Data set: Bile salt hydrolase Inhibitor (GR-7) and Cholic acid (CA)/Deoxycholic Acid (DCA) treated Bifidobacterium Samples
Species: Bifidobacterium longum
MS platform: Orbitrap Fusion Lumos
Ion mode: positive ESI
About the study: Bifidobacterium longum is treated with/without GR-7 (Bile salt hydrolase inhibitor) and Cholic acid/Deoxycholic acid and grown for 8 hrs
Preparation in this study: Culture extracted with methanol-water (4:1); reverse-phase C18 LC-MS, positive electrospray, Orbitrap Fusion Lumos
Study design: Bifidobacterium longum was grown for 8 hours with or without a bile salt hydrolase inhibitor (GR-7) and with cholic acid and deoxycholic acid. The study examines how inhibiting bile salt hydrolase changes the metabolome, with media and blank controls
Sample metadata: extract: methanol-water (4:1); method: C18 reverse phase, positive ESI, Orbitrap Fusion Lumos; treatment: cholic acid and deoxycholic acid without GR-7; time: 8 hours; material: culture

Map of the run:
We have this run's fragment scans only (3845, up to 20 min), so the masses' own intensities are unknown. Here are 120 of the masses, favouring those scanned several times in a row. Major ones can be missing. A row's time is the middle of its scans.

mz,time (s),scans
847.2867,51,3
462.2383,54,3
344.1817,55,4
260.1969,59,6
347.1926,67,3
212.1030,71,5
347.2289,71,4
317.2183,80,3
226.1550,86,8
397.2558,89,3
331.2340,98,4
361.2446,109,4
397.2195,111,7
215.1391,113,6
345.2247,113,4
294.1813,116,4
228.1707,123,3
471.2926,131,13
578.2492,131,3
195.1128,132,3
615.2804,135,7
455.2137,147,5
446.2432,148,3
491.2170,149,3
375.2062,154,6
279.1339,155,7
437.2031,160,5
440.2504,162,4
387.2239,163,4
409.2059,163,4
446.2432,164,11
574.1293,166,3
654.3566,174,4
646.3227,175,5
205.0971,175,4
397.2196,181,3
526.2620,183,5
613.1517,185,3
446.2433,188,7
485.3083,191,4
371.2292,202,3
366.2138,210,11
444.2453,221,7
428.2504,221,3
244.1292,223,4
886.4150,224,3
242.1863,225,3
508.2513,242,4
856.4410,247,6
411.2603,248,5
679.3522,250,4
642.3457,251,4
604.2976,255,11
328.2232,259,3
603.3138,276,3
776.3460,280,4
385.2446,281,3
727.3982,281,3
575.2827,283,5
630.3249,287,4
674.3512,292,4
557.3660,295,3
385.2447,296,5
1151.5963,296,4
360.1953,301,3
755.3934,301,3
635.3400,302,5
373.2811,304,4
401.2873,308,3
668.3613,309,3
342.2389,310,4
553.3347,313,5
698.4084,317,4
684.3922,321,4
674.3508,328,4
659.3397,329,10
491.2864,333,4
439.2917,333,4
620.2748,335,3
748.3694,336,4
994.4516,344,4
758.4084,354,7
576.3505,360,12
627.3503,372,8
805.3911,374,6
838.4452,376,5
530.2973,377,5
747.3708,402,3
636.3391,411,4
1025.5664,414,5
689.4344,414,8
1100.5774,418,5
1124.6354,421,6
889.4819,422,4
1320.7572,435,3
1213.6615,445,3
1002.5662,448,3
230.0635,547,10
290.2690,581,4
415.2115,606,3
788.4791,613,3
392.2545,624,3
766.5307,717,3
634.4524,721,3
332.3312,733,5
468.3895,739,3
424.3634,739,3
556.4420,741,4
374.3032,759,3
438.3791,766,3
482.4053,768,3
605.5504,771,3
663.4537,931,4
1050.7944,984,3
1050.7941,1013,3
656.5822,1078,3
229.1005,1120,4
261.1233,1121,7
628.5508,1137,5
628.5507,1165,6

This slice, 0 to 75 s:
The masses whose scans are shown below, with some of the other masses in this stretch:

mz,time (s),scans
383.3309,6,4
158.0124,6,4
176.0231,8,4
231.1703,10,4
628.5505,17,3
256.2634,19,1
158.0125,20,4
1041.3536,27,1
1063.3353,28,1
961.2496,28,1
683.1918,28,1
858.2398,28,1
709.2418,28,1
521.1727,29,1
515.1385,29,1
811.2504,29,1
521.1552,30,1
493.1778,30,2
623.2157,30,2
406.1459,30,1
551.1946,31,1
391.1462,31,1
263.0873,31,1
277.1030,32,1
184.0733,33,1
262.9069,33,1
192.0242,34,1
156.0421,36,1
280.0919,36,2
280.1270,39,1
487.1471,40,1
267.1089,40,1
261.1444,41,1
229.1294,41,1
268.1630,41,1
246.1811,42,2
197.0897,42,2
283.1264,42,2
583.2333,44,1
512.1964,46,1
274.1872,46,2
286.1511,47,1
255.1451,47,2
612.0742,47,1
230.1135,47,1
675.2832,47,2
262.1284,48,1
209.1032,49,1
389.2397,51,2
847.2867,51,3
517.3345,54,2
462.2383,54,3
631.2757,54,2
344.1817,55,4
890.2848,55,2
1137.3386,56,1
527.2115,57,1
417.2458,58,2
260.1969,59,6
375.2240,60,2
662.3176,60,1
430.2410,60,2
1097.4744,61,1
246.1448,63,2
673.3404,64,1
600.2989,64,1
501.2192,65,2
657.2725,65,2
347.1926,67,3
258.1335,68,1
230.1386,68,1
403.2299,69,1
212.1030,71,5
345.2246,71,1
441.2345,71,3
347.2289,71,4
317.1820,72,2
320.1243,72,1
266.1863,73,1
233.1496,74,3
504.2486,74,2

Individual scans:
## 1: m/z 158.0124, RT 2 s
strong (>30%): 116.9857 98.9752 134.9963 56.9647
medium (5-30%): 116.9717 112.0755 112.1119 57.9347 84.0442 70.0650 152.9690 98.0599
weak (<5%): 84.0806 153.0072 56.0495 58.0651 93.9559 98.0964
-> Probably not a sample metabolite as such: calcium adduct ion, CaC4H8NO3+.

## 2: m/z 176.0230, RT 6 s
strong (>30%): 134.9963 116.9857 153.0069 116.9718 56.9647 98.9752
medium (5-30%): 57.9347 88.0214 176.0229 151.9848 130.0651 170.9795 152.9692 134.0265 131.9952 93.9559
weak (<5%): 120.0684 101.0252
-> Reads as inorganic or metal-containing ion.

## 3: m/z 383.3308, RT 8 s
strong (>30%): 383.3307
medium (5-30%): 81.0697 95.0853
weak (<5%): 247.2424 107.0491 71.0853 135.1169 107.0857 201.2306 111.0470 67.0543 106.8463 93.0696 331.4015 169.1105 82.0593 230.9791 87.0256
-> Ion formula probably C27H43O+.
Chance of each structure: 3,5-cholestadien-7-one, CC(C)CCCC(C)C1CCC2C3C(=O)C=C4C=CCCC4(C)C3CCC12C as [M+H]+, p=16%; 4beta,24S-dihydroxycholesterol, CC(C)C(O)CCC(C)C1CCC2C3CC=C4C(O)C(O)CCC4(C)C3CCC12C as [M+H-2H2O]+, p=6%; CC(C)CCCC(C)C1CCC2C3C(C=O)=C4C=CCCC4(C)C3CCC12C as [M+H]+, p=5%; other, p=73%
Assigned peaks: 383.3307 C27H43O+ precursor; 247.2424 C18H31+ loss of C9H12O; 135.1169 C10H15+; 107.0857 C8H11+; 107.0491 C7H7O+; 95.0853 C7H11+; 93.0696 C7H9+; 81.0697 C6H9+; 71.0853 C5H11+; 67.0543 C5H7+

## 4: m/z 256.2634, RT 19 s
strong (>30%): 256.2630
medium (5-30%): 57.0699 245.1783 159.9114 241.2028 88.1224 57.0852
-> Ion formula probably C16H34NO+.

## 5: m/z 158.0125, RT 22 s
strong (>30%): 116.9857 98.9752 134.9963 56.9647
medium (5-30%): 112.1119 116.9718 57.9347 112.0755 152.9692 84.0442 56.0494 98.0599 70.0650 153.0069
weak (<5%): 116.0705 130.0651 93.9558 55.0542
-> Probably not a sample metabolite as such: calcium adduct ion, CaC4H8NO3+.

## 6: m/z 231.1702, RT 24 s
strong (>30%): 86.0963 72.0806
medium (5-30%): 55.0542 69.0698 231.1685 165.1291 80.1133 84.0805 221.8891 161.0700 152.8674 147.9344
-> Tentatively H-Ile-Val-OH, CCC(C)C(N)C(=O)NC(C(=O)O)C(C)C or a related isomer (C11H22N2O3, [M+H]+).
Chance of each structure for C11H22N2O3 [M+H]+: H-Ile-Val-OH, CCC(C)C(N)C(=O)NC(C(=O)O)C(C)C, p=25%; Leucylvaline, CC(C)CC(N)C(=O)NC(C(=O)O)C(C)C, p=6%; other, p=69%
Assigned peaks: 231.1685 C11H23N2O3+ precursor; 86.0963 C5H12N+ loss of C6H11NO3; 84.0805 C5H10N+ loss of C6H13NO3; 72.0806 C4H10N+ loss of C7H13NO3; 69.0698 C5H9+ loss of C6H14N2O3; 55.0542 C4H7+ loss of C7H16N2O3

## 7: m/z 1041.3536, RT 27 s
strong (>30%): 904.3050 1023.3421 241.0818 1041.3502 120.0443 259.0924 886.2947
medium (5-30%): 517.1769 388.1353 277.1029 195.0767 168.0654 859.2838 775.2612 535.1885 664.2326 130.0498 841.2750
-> Losses from the precursor: H2O to 1023.3421. Fragments with one fitting formula: 168.0654 C8H10NO3+, 130.0498 C5H8NO3+.

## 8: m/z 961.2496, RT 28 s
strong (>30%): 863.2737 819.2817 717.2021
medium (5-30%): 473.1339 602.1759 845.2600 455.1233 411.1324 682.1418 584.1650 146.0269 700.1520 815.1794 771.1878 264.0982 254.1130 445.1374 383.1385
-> Losses from the precursor: H3PO4 to 863.2737.

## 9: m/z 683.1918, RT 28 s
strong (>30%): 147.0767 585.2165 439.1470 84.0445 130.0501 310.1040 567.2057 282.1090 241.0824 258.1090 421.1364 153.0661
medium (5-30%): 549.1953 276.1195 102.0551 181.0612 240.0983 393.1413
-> Fragments with one fitting formula: 153.0661 C7H9N2O2+, 147.0767 C5H11N2O3+, 130.0501 C5H8NO3+, 102.0551 C4H8NO2+, 84.0445 C4H6NO+. Commonly read as 84.0445 (glutamate or glutamine fragment), though other structures fit.

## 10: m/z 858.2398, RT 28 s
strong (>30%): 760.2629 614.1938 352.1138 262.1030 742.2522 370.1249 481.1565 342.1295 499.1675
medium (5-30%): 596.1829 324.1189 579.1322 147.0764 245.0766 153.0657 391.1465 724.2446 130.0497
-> Losses from the precursor: H3PO4 to 760.2629. Fragments with one fitting formula: 153.0657 C7H9N2O2+, 147.0764 C5H11N2O3+, 130.0497 C5H8NO3+.

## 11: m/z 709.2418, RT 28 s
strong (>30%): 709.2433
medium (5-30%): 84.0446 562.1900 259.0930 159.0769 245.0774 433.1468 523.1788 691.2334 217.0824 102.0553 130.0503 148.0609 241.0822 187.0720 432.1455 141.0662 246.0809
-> Fragments with one fitting formula: 141.0662 C6H9N2O2+, 102.0553 C4H8NO2+, 84.0446 C4H6NO+. Commonly read as 84.0446 (glutamate or glutamine fragment), though other structures fit.

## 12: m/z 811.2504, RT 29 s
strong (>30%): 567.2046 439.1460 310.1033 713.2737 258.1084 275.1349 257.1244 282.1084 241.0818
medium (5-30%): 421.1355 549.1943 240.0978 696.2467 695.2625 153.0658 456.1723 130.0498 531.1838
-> Losses from the precursor: H3PO4 to 713.2737. Fragments with one fitting formula: 153.0658 C7H9N2O2+, 130.0498 C5H8NO3+.

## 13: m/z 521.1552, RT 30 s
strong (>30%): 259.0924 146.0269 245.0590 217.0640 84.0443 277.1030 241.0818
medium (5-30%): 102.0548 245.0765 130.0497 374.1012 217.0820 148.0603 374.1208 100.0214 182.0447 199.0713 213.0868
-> Fragments with one fitting formula: 148.0603 C5H10NO4+, 130.0497 C5H8NO3+, 102.0548 C4H8NO2+, 84.0443 C4H6NO+. Commonly read as 84.0443 (glutamate or glutamine fragment), though other structures fit.

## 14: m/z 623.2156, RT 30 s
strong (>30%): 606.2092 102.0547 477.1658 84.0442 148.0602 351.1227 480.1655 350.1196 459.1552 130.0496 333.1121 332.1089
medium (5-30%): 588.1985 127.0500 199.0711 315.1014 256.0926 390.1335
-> Likely formula C22H34N6O15 ([M+H]+, ion C22H35N6O15+). This scan alone may not settle the call.
Chance of each structure for C22H34N6O15 [M+H]+: NCC(=O)NC(CO)C(=O)NC(CCC(=O)O)C(=O)NC(CC(=O)O)C(=O)NC(CO)C(=O)NC(CCC(=O)O)C(=O)O (in silico), p=18%; other, p=82%
Assigned peaks: 477.1658 C14H29N4O14+ loss of C8H6N2O; 350.1196 C12H20N3O9+; 332.1089 C12H18N3O8+; 256.0926 C10H14N3O5+; 199.0711 C8H11N2O4+; 148.0602 C5H10NO4+; 130.0496 C5H8NO3+; 127.0500 C5H7N2O2+; 102.0547 C4H8NO2+; 84.0442 C4H6NO+

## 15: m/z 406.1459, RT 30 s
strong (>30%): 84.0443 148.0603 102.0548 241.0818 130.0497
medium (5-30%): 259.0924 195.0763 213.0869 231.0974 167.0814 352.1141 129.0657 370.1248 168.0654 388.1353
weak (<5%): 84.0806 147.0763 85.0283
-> [M+H]+ of C15H23N3O10; probably H-Glu-Glu-Glu-OH, NC(CCC(=O)O)C(=O)NC(CCC(=O)O)C(=O)NC(CCC(=O)O)C(=O)O or a near isomer.
Assigned peaks: 388.1353 C15H22N3O9+ loss of H2O; 370.1248 C15H20N3O8+ loss of 2 H2O; 352.1141 C15H18N3O7+ loss of 3 H2O; 259.0924 C10H15N2O6+ loss of C5H9NO4; 241.0818 C10H13N2O5+ loss of C5H11NO5; 231.0974 C9H15N2O5+ loss of C6H9NO5; 213.0869 C9H13N2O4+ loss of C6H11NO6; 195.0763 C9H11N2O3+; 168.0654 C8H10NO3+; 167.0814 C8H11N2O2+; 148.0603 C5H10NO4+; 130.0497 C5H8NO3+; 129.0657 C5H9N2O2+; 102.0548 C4H8NO2+; 84.0806 C5H10N+; 84.0443 C4H6NO+

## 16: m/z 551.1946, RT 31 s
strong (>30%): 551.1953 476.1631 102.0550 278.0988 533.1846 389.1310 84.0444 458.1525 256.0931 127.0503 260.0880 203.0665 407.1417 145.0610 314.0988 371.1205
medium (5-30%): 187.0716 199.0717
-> Likely formula C19H30N6O13 ([M+H]+, ion C19H31N6O13+). Class: Polypeptides.
Assigned peaks: 551.1953 C19H31N6O13+ precursor; 533.1846 C19H29N6O12+ loss of H2O; 458.1525 C17H24N5O10+ loss of C2H7NO3; 314.0988 C12H16N3O7+; 278.0988 C9H16N3O7+; 260.0880 C9H14N3O6+; 256.0931 C10H14N3O5+; 145.0610 C5H9N2O3+; 127.0503 C5H7N2O2+; 102.0550 C4H8NO2+; 84.0444 C4H6NO+

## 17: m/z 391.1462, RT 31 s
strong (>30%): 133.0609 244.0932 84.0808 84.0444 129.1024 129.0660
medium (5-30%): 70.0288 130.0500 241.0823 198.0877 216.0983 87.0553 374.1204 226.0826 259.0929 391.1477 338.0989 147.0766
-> Tentatively Asp-Gln-Glu, NC(=O)CCC(NC(=O)C(N)CC(=O)O)C(=O)NC(CCC(=O)O)C(=O)O or a related isomer (C14H22N4O9, [M+H]+).
Assigned peaks: 391.1477 C14H23N4O9+ precursor; 338.0989 C14H16N3O7+ loss of 2 H2O + NH3; 259.0929 C10H15N2O6+ loss of C4H8N2O3; 244.0932 C9H14N3O5+ loss of C5H9NO4; 241.0823 C10H13N2O5+ loss of C4H10N2O4; 226.0826 C9H12N3O4+ loss of C5H11NO5; 216.0983 C8H14N3O4+ loss of C6H9NO5; 198.0877 C8H12N3O3+ loss of C6H11NO6; 147.0766 C5H11N2O3+; 133.0609 C4H9N2O3+; 130.0500 C5H8NO3+; 129.1024 C6H13N2O+; 129.0660 C5H9N2O2+; 87.0553 C3H7N2O+; 84.0808 C5H10N+; 84.0444 C4H6NO+; 70.0288 C3H4NO+

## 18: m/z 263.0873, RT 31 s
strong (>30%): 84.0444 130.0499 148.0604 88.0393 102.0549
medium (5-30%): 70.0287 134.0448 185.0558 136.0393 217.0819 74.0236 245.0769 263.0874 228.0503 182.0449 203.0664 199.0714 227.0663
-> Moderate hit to Asp-Glu, NC(CC(=O)O)C(=O)NC(CCC(=O)O)C(=O)O; C9H14N2O7 as [M+H]+. The formula is firmer than the structure.
Assigned peaks: 263.0874 C9H15N2O7+ precursor; 245.0769 C9H13N2O6+ loss of H2O; 228.0503 C9H10NO6+ loss of H2O + NH3; 227.0663 C9H11N2O5+ loss of 2 H2O; 217.0819 C8H13N2O5+ loss of CH2O2; 203.0664 C7H11N2O5+ loss of C2H4O2; 199.0714 C8H11N2O4+ loss of CH2O2 + H2O; 185.0558 C7H9N2O4+ loss of C2H6O3; 182.0449 C8H8NO4+; 148.0604 C5H10NO4+ loss of C4H5NO3; 136.0393 C7H6NO2+; 130.0499 C5H8NO3+ loss of C4H7NO4; 102.0549 C4H8NO2+ loss of C5H7NO5; 88.0393 C3H6NO2+ loss of C6H9NO5; 84.0444 C4H6NO+ loss of C5H9NO6; 70.0287 C3H4NO+ loss of C6H11NO6

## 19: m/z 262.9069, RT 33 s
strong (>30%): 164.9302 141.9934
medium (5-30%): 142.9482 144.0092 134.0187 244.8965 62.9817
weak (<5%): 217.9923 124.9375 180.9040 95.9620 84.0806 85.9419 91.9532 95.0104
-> Reads as inorganic or metal-containing ion.

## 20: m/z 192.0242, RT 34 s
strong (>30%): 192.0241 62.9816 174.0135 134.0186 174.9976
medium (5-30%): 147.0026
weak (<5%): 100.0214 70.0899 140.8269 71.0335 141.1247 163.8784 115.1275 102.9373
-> Losses from the precursor: NH3 to 174.9976, H2O to 174.0135, CH3NO to 147.0026, C5H7NO3 to 62.9816.

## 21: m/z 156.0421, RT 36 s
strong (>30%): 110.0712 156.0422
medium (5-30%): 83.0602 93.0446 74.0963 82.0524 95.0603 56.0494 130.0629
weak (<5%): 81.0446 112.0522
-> Fragments with one fitting formula: 93.0446 C5H5N2+, 56.0494 C3H6N+.

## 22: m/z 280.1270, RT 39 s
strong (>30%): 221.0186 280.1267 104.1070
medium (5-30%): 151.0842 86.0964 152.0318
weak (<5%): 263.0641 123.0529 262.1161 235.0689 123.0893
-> Composition C11H19N3NaO4+; not identified further. Another ion of the same compound would help confirm this.

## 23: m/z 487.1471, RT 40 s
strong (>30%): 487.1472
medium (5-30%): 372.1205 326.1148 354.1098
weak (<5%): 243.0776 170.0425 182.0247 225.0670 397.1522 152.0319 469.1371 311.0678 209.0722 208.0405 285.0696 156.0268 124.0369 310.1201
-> Likely formula C17H28N4O9S ([M+Na]+, ion C17H28N4NaO9S+). Another ion of the same compound would help confirm this.
Assigned peaks: 487.1472 C17H28N4NaO9S+ precursor; 469.1371 C17H26N4NaO8S+ loss of H2O; 397.1522 C15H26N4NaO5S+ loss of C2H2O4; 372.1205 C13H23N3NaO6S+ loss of C4H5NO3; 354.1098 C13H21N3NaO5S+ loss of C4H7NO4; 326.1148 C12H21N3NaO4S+ loss of C5H7NO5; 311.0678 C11H16N2NaO5S+ loss of C6H12N2O4; 209.0722 C8H14N2NaOS+; 208.0405 C8H11NNaO2S+; 182.0247 C6H9NNaO2S+; 170.0425 C5H9NNaO4+; 156.0268 C4H7NNaO4+; 152.0319 C5H7NNaO3+

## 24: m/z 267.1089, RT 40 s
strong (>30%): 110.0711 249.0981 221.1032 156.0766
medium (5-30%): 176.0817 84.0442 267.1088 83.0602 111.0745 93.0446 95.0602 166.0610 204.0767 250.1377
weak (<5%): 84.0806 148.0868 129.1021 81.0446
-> Tentatively O=C1CCC(C(=O)NC(Cc2cnc[nH]2)C(=O)O)N1 or a related isomer (C11H14N4O4, [M+H]+).
Assigned peaks: 267.1088 C11H15N4O4+ precursor; 249.0981 C11H13N4O3+ loss of H2O; 221.1032 C10H13N4O2+ loss of CH2O2; 204.0767 C10H10N3O2+ loss of CH5NO2; 176.0817 C9H10N3O+ loss of C2H5NO3; 166.0610 C7H8N3O2+ loss of C4H7NO2; 156.0766 C6H10N3O2+ loss of C5H5NO2; 110.0711 C5H8N3+ loss of C6H7NO4; 95.0602 C5H7N2+ loss of C6H8N2O4; 93.0446 C5H5N2+ loss of C6H10N2O4; 84.0442 C4H6NO+ loss of C7H9N3O3; 83.0602 C4H7N2+ loss of C7H8N2O4

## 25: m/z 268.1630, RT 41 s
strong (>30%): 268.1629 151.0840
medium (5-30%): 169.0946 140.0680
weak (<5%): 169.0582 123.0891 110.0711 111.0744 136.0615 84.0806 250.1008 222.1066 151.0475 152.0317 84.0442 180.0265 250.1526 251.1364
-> Tentatively Lysylvaline, CC(C)C(NC(=O)C(N)CCCCN)C(=O)O or a related isomer (C11H23N3O3, [M+Na]+).
Chance of each structure for C11H23N3O3 [M+Na]+: Lysylvaline, CC(C)C(NC(=O)C(N)CCCCN)C(=O)O, p=22%; other, p=78%
Assigned peaks: 268.1629 C11H23N3NaO3+ precursor; 169.0946 C6H14N2NaO2+ loss of C5H9NO; 169.0582 C5H10N2NaO3+ loss of C6H13N; 151.0840 C6H12N2NaO+ loss of C5H11NO2; 140.0680 C5H11NNaO2+ loss of C6H12N2O; 123.0891 C5H12N2Na+ loss of C6H11NO3; 110.0711 C5H8N3+; 84.0806 C5H10N+ loss of C6H13N2NaO3

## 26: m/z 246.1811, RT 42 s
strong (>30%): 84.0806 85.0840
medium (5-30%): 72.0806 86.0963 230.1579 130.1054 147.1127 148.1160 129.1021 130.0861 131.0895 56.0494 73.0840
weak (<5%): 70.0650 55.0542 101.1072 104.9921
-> Elutes with scan 25, and the two masses fit one molecule, C11H23N3O3, as [M+Na]+ there and [M+H]+ here. Tentatively Lysylvaline, CC(C)C(NC(=O)C(N)CCCCN)C(=O)O or a related isomer (C11H23N3O3, [M+H]+).
Chance of each structure for C11H23N3O3 [M+H]+: Lysylvaline, CC(C)C(NC(=O)C(N)CCCCN)C(=O)O, p=23%; other, p=77%
Assigned peaks: 147.1127 C6H15N2O2+ loss of C5H9NO; 130.0861 C6H12NO2+ loss of C5H12N2O; 129.1021 C6H13N2O+ loss of C5H11NO2; 86.0963 C5H12N+ loss of C6H12N2O3; 84.0806 C5H10N+ loss of C6H14N2O3; 72.0806 C4H10N+ loss of C7H14N2O3; 56.0494 C3H6N+ loss of C8H18N2O3

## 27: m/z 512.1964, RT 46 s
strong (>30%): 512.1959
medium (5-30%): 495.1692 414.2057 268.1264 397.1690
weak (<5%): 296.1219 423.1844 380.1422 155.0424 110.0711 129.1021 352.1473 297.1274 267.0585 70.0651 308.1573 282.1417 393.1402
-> Likely formula C19H31N5O10 ([M+Na]+, ion C19H31N5NaO10+). Another ion of the same compound would help confirm this.
Assigned peaks: 512.1959 C19H31N5NaO10+ precursor; 495.1692 C19H28N4NaO10+ loss of NH3; 423.1844 C17H28N4NaO7+ loss of C2H3NO3; 397.1690 C15H26N4NaO7+ loss of C4H5NO3; 393.1402 C17H21N4O7+; 380.1422 C15H23N3NaO7+ loss of C4H8N2O3; 352.1473 C14H23N3NaO6+ loss of C5H8N2O4; 308.1573 C13H23N3NaO4+; 296.1219 C11H19N3NaO5+; 282.1417 C11H21N3NaO4+; 268.1264 C10H19N3NaO4+; 267.0585 C9H12N2NaO6+; 155.0424 C4H8N2NaO3+; 129.1021 C6H13N2O+; 110.0711 C5H8N3+; 70.0651 C4H8N+

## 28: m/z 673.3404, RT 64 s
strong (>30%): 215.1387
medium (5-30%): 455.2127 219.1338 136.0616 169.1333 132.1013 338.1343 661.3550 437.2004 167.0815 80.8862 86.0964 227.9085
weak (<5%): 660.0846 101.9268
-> Fragments with one fitting formula: 169.1333 C9H17N2O+, 167.0815 C8H11N2O2+, 136.0616 C5H6N5+, 86.0964 C5H12N+. Commonly read as 136.0616 (protonated adenine), though other structures fit.

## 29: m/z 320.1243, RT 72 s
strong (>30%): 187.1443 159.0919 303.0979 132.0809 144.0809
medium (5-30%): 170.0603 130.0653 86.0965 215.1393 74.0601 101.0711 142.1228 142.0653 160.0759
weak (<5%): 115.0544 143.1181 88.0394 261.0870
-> Composition C15H18N3O5+; not identified further.
Assigned peaks: 303.0979 C15H15N2O5+ loss of NH3; 261.0870 C13H13N2O4+ loss of C2H5NO; 170.0603 C11H8NO+ loss of C4H10N2O4; 160.0759 C10H10NO+ loss of C5H8N2O4; 159.0919 C10H11N2+ loss of C5H7NO5; 144.0809 C10H10N+ loss of C5H8N2O5; 142.0653 C10H8N+ loss of C5H10N2O5; 132.0809 C9H10N+ loss of C6H8N2O5; 130.0653 C9H8N+ loss of C6H10N2O5; 115.0544 C9H7+; 101.0711 C4H9N2O+; 88.0394 C3H6NO2+; 86.0965 C5H12N+; 74.0601 C3H8NO+

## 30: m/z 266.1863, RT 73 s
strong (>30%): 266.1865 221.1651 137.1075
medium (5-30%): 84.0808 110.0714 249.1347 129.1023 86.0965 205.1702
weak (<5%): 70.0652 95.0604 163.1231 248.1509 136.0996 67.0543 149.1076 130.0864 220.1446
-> Losses from the precursor: CH3NO to 221.1651. Tentative formulas, best first: C14H24N3O2+, score 0.66. If C14H24N3O2+: fragment formulas: 221.1651 C13H21N2O+, 205.1702 C13H21N2+, 163.1231 C10H15N2+, 137.1075 C8H13N2+, 129.1023 C6H13N2O+, 110.0714 C5H8N3+, 95.0604 C5H7N2+, 86.0965 C5H12N+, 84.0808 C5H10N+, 70.0652 C4H8N+.

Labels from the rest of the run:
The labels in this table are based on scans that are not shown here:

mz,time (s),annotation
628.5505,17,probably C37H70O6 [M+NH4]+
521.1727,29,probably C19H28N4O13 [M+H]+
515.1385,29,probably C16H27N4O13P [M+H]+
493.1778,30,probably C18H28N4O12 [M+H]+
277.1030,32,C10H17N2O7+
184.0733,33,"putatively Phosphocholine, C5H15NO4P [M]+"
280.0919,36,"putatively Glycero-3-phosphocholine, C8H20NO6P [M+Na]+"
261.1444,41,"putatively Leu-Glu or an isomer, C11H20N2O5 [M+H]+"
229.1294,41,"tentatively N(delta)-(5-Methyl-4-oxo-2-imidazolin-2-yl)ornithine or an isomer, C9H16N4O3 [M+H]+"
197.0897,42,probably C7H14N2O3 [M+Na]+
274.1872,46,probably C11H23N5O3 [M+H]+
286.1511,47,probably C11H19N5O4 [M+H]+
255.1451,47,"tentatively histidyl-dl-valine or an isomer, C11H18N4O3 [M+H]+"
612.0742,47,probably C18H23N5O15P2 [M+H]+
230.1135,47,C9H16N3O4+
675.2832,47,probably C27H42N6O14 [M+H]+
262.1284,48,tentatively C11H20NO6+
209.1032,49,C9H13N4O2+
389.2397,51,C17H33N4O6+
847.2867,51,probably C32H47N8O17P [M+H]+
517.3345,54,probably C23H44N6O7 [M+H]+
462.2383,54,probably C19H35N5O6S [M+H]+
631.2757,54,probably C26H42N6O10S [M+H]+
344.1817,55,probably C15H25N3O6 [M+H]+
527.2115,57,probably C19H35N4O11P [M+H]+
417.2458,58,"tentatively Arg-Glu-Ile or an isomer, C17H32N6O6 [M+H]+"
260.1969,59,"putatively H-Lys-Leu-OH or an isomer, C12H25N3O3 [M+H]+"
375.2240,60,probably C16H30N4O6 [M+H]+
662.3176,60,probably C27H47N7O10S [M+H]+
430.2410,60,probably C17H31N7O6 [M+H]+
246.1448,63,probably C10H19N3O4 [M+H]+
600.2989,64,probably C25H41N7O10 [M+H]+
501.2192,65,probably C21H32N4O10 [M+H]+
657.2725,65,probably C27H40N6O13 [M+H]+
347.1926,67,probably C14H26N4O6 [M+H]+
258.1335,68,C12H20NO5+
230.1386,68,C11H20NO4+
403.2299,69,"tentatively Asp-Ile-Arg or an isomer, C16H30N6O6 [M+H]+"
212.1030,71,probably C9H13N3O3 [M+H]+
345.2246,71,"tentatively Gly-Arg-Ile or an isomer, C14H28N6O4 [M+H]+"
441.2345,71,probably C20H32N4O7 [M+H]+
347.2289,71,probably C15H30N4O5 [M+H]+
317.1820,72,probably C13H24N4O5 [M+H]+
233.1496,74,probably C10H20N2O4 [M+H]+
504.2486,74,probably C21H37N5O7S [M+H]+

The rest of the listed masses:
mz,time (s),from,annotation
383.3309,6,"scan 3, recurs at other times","tentatively C27H43O+ (perhaps background, or a peak's tail)"
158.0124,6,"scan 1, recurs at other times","probably a calcium adduct ion (perhaps background, or a peak's tail)"
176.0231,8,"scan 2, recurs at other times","probably an inorganic or metal-containing ion (perhaps background, or a peak's tail)"
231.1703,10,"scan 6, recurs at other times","tentatively H-Ile-Val-OH or an isomer, C11H22N2O3 [M+H]+ (perhaps background, or a peak's tail)"
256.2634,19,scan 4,tentatively C16H34NO+
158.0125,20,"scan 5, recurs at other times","probably a calcium adduct ion (perhaps background, or a peak's tail)"
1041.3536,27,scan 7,unknown
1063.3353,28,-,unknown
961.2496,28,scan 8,unknown
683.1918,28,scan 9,unknown
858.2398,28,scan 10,unknown
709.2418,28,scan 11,unknown
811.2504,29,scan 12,unknown
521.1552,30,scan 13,unknown
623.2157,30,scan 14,probably C22H34N6O15 [M+H]+
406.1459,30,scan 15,"likely H-Glu-Glu-Glu-OH or an isomer, C15H23N3O10 [M+H]+"
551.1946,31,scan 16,probably C19H30N6O13 [M+H]+
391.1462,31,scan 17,"tentatively Asp-Gln-Glu or an isomer, C14H22N4O9 [M+H]+"
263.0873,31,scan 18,"tentatively Asp-Glu or an isomer, C9H14N2O7 [M+H]+"
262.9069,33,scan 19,probably an inorganic or metal-containing ion
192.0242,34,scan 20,unknown
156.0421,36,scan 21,unknown
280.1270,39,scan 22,probably C11H19N3NaO4+
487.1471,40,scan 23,probably C17H28N4O9S [M+Na]+
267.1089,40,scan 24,"tentatively O=C1CCC(C(=O)NC(Cc2cnc[nH]2)C(=O)O)N1 or an isomer, C11H14N4O4 [M+H]+"
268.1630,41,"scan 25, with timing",probably [M+Na]+ of the molecule that gives 246.1811 (tentatively Lysylvaline or an isomer)
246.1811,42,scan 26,"tentatively Lysylvaline or an isomer, C11H23N3O3 [M+H]+"
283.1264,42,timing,probably [M+Na]+ of the molecule that gives 261.1444 (putatively Leu-Glu or an isomer)
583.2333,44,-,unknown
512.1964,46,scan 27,probably C19H31N5O10 [M+Na]+
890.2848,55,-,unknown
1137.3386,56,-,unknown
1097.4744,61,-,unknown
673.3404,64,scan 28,unknown
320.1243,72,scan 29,C15H18N3O5+
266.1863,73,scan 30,unknown

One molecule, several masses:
- At 41 s, 2 masses probably come from one molecule, putatively Leu-Glu or an isomer (C11H20N2O5): 261.1444 [M+H]+ and 283.1264 [M+Na]+.
- At 42 s, 2 masses probably come from one molecule, tentatively Lysylvaline or an isomer (C11H23N3O3): 246.1811 [M+H]+ and 268.1630 [M+Na]+.